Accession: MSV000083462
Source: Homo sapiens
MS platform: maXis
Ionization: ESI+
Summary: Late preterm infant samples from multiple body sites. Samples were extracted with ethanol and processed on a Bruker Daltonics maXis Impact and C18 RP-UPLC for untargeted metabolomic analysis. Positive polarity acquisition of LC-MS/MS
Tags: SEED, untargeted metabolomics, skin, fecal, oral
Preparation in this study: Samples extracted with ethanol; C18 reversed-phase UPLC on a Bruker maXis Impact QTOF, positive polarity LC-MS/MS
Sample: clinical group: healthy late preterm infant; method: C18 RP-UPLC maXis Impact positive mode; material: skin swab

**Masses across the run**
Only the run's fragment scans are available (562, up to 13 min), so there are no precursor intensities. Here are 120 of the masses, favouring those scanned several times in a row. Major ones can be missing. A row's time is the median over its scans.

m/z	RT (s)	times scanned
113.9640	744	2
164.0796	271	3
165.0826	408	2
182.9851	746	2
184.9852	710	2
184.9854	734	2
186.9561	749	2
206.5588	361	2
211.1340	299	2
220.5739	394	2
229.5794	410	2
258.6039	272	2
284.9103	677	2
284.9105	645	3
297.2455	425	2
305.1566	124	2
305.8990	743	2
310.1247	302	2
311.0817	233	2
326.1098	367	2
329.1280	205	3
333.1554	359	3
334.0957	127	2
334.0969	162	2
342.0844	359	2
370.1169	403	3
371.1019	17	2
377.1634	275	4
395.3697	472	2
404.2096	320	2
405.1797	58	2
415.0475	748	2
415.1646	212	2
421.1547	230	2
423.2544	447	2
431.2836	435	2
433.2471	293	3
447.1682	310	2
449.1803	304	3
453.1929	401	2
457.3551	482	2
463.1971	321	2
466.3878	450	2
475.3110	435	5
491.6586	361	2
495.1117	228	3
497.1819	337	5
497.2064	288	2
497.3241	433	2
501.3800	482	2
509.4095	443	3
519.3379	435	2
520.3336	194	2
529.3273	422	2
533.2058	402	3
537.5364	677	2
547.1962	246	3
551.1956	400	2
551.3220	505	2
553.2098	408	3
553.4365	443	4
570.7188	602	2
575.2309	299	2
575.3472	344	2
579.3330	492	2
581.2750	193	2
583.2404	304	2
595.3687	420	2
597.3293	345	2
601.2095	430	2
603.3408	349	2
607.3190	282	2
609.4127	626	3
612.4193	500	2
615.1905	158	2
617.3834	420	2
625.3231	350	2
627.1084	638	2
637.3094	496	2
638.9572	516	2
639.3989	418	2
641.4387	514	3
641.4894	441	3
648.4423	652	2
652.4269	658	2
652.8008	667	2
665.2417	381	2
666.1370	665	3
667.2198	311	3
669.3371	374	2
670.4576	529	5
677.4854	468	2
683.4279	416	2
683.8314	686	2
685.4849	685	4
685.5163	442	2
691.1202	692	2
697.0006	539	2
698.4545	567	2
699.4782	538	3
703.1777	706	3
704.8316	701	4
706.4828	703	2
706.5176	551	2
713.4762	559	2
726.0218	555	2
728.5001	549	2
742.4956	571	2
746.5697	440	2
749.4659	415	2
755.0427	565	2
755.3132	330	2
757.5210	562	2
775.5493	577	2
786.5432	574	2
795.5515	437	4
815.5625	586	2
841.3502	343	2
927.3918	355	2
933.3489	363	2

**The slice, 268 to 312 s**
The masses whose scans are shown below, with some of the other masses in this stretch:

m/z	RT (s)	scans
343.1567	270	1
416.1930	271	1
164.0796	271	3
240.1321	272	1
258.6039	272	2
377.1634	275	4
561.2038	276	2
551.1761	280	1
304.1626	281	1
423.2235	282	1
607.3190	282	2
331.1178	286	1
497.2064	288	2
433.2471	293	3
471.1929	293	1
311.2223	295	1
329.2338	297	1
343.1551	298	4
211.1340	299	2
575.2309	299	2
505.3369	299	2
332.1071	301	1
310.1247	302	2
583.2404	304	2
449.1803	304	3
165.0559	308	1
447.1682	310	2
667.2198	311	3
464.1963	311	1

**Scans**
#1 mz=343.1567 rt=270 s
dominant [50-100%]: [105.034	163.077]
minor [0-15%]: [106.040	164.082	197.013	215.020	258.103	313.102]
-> [M+H]+ of C20H22O5; best candidate, uncertain: Di(propylene glycol) dibenzoate, CC(COCC(C)OC(=O)c1ccccc1)OC(=O)c1ccccc1. Confidence 0.60. Likely class: Benzene and substituted derivatives.
Fragment ions: 163.077: C10H11O2+; 105.034: C7H5O+
Structure candidates for C20H22O5 [M+H]+, most likely first: Di(propylene glycol) dibenzoate, CC(COCC(C)OC(=O)c1ccccc1)OC(=O)c1ccccc1, p=60%; 2-(2-benzoyloxypropoxy)propyl benzoate, CC(COC(=O)c1ccccc1)OCC(C)OC(=O)c1ccccc1, p=11%; 3-(3-benzoyloxypropoxy)propyl benzoate, O=C(OCCCOCCCOC(=O)c1ccccc1)c1ccccc1, p=10%; 2-(1-benzoyloxypropan-2-yloxy)propyl benzoate, CC(COC(=O)c1ccccc1)OC(C)COC(=O)c1ccccc1, p=9%; none of these, p=10%

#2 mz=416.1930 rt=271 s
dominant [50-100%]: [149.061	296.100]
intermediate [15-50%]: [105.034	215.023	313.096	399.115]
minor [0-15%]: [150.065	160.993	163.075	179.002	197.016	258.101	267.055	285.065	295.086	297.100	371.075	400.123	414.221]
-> Best ion formula, uncertain: C19H30NO9+. Confidence 0.73.
Fragment ions: 297.100: C14H17O7+; 296.100: C10H18NO9+; 258.101: C11H16NO6+; 163.075: C10H11O2+; 149.061: C9H9O2+; 105.034: C7H5O+

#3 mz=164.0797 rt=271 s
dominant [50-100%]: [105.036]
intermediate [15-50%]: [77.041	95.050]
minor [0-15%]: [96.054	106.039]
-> The ion is C10H11O2+. What was isolated is the M+1 isotope of that ion.

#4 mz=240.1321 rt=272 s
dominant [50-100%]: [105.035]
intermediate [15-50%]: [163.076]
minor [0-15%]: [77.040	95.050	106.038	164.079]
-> Candidate ion formulas, none certain: C11H18N3O3+ 0.15.

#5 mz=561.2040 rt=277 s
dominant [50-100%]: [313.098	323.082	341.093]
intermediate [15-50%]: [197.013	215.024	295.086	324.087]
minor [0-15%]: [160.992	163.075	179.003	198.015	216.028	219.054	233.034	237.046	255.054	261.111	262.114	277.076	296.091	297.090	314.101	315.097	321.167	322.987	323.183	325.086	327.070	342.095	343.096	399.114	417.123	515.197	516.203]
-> Candidate ion formulas, none certain: C34H29N2O6+ 0.33.

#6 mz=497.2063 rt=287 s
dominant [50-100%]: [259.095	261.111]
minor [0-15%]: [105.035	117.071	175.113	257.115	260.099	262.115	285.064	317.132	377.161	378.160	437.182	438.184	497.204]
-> Ion C22H34NaO11+, likely [M+Na]+ of C22H34O11; structure open. This scan alone may not settle the call. Confidence 0.83.

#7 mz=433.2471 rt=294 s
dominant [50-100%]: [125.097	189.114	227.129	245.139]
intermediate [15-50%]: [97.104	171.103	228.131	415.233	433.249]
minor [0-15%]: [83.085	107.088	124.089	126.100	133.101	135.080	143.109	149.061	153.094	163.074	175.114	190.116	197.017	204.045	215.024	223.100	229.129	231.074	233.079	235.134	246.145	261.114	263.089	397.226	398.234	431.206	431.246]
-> Reads as magnesium adduct ion (MgC18H39N3O5S+). Confidence 0.54.

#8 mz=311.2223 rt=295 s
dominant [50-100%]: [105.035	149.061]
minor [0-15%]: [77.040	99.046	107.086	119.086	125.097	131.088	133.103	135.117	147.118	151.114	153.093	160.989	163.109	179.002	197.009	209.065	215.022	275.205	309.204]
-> Ion C18H31O4+, likely [M+H]+ of C18H30O4; structure open. Confidence 0.75.
Fragment ions: 153.093: C9H13O2+; 151.114: C10H15O+; 149.061: C9H9O2+; 147.118: C11H15+; 135.117: C10H15+; 133.103: C10H13+; 125.097: C8H13O+; 119.086: C9H11+; 107.086: C8H11+; 105.035: C7H5O+; 99.046: C5H7O2+; 77.040: C6H5+

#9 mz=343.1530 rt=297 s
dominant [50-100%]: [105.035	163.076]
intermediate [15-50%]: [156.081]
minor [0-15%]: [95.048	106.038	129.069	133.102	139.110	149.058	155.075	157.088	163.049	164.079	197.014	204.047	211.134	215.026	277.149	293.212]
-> [M+H]+ of C20H22O5; a weak lead is Di(propylene glycol) dibenzoate, CC(COCC(C)OC(=O)c1ccccc1)OC(=O)c1ccccc1 or something close to it. This scan alone may not settle the call. Confidence 0.60.
Fragment ions: 211.134: C12H19O3+; 163.076: C10H11O2+; 139.110: C9H15O+; 133.102: C10H13+; 129.069: C10H9+; 105.035: C7H5O+; 95.048: C6H7O+
Structure candidates for C20H22O5 [M+H]+, most likely first: Di(propylene glycol) dibenzoate, CC(COCC(C)OC(=O)c1ccccc1)OC(=O)c1ccccc1, p=39%; 2-(2-benzoyloxypropoxy)propyl benzoate, CC(COC(=O)c1ccccc1)OCC(C)OC(=O)c1ccccc1, p=23%; 3-(3-benzoyloxypropoxy)propyl benzoate, O=C(OCCCOCCCOC(=O)c1ccccc1)c1ccccc1, p=9%; 3-(2-benzoyloxypropoxy)propyl benzoate, CC(COCCCOC(=O)c1ccccc1)OC(=O)c1ccccc1, p=3%; none of these, p=26%

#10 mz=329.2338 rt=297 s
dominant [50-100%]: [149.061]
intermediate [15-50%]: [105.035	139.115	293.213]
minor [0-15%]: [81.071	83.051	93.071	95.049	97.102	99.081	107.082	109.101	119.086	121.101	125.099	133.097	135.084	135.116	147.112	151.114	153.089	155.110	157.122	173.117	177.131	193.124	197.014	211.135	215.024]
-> A weak lead: FA 18:2;O3, C18H32O5, [M+H]+. Confidence 0.56.
Fragment ions: 293.213: C18H29O3+ loss of 2 H2O; 211.135: C12H19O3+; 157.122: C9H17O2+; 149.061: C9H9O2+; 119.086: C9H11+; 109.101: C8H13+; 105.035: C7H5O+; 97.102: C7H13+; 95.049: C6H7O+; 81.071: C6H9+

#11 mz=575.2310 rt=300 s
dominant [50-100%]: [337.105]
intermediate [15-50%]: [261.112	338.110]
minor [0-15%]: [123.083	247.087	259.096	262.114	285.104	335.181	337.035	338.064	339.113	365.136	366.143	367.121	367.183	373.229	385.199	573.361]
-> Ion C31H36NaO9+, likely [M+Na]+ of C31H36O9; structure open. This scan alone may not settle the call. Confidence 0.71.

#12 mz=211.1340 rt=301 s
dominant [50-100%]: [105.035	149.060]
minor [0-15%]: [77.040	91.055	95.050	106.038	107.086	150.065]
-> Ion C12H19O3+, likely [M+H]+ of C12H18O3; structure open. This scan alone may not settle the call. Confidence 0.75.
Fragment ions: 149.060: C9H9O2+; 107.086: C8H11+; 105.035: C7H5O+; 95.050: C6H7O+; 91.055: C7H7+; 77.040: C6H5+

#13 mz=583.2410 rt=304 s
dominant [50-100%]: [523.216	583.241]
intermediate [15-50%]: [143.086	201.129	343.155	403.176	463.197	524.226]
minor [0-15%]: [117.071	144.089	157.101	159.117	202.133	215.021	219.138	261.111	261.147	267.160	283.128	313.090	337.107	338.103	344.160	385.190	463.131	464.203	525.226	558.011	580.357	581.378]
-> Ion C26H40NaO13+, likely [M+Na]+ of C26H40O13; structure open. Confidence 0.72.
Fragment ions: 583.241: C26H40NaO13+ precursor; 525.226: C24H38NaO11+ loss of C2H2O2; 523.216: C24H36NaO11+ loss of C2H4O2; 403.176: C20H28NaO7+; 385.190: C19H29O8+; 343.155: C18H24NaO5+; 283.128: C16H20NaO3+; 215.021: C8H7O7+; 201.129: C14H17O+; 159.117: C12H15+; 143.086: C11H11+; 117.071: C9H9+

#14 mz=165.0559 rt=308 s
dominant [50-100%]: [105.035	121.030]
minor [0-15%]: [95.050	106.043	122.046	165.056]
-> Best ion formula, uncertain: C9H9O3+. This scan alone may not settle the call. Confidence 0.87.
Fragment ions: 165.056: C9H9O3+ precursor; 121.030: C7H5O2+ loss of C2H4O; 105.035: C7H5O+ loss of C2H4O2; 95.050: C6H7O+ loss of C3H2O2

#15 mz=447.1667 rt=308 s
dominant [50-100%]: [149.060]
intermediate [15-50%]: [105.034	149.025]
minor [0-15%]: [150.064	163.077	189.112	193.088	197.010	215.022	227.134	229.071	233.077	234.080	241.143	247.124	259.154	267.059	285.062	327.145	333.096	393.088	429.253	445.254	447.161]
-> Best ion formula, uncertain: C23H27O9+. Confidence 0.61.
Fragment ions: 447.161: C23H27O9+ precursor; 333.096: C17H17O7+; 327.145: C16H23O7+; 285.062: C12H13O8+; 241.143: C13H21O4+; 229.071: C10H13O6+; 193.088: C11H13O3+; 163.077: C10H11O2+; 149.060: C9H9O2+; 149.025: C8H5O3+; 105.034: C7H5O+
Structure candidates for C23H26O9 [M+H]+, most likely first: O=C(OCCOCCOCCOCCOC(=O)c1ccccc1C(=O)O)c1ccccc1 (in silico), p=15%; none of these, p=85%

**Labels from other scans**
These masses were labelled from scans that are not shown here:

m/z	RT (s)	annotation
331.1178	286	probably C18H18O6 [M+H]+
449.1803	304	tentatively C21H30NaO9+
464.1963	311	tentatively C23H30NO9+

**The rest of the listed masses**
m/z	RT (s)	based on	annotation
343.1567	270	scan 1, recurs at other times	tentatively Di(propylene glycol) dibenzoate, C20H22O5 [M+H]+, usually a lab contaminant (perhaps background, or a peak's tail)
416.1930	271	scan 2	tentatively C19H30NO9+
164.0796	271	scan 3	perhaps an isotope peak of C10H11O2+
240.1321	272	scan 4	not assigned
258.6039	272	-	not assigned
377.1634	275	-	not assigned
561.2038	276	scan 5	not assigned
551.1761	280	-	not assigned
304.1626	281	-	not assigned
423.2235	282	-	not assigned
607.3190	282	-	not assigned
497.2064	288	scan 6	probably C22H34O11 [M+Na]+
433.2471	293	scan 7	probably a magnesium adduct ion
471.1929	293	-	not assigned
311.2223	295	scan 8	probably C18H30O4 [M+H]+
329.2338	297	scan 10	tentatively FA 18:2;O3, C18H32O5 [M+H]+
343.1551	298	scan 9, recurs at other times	tentatively Di(propylene glycol) dibenzoate or an isomer, C20H22O5 [M+H]+, usually a lab contaminant (perhaps background, or a peak's tail)
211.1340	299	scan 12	probably C12H18O3 [M+H]+
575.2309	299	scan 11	probably C31H36O9 [M+Na]+
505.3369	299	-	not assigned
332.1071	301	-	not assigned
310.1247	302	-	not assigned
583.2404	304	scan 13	probably C26H40O13 [M+Na]+
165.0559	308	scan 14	tentatively C9H9O3+
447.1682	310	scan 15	tentatively C23H27O9+
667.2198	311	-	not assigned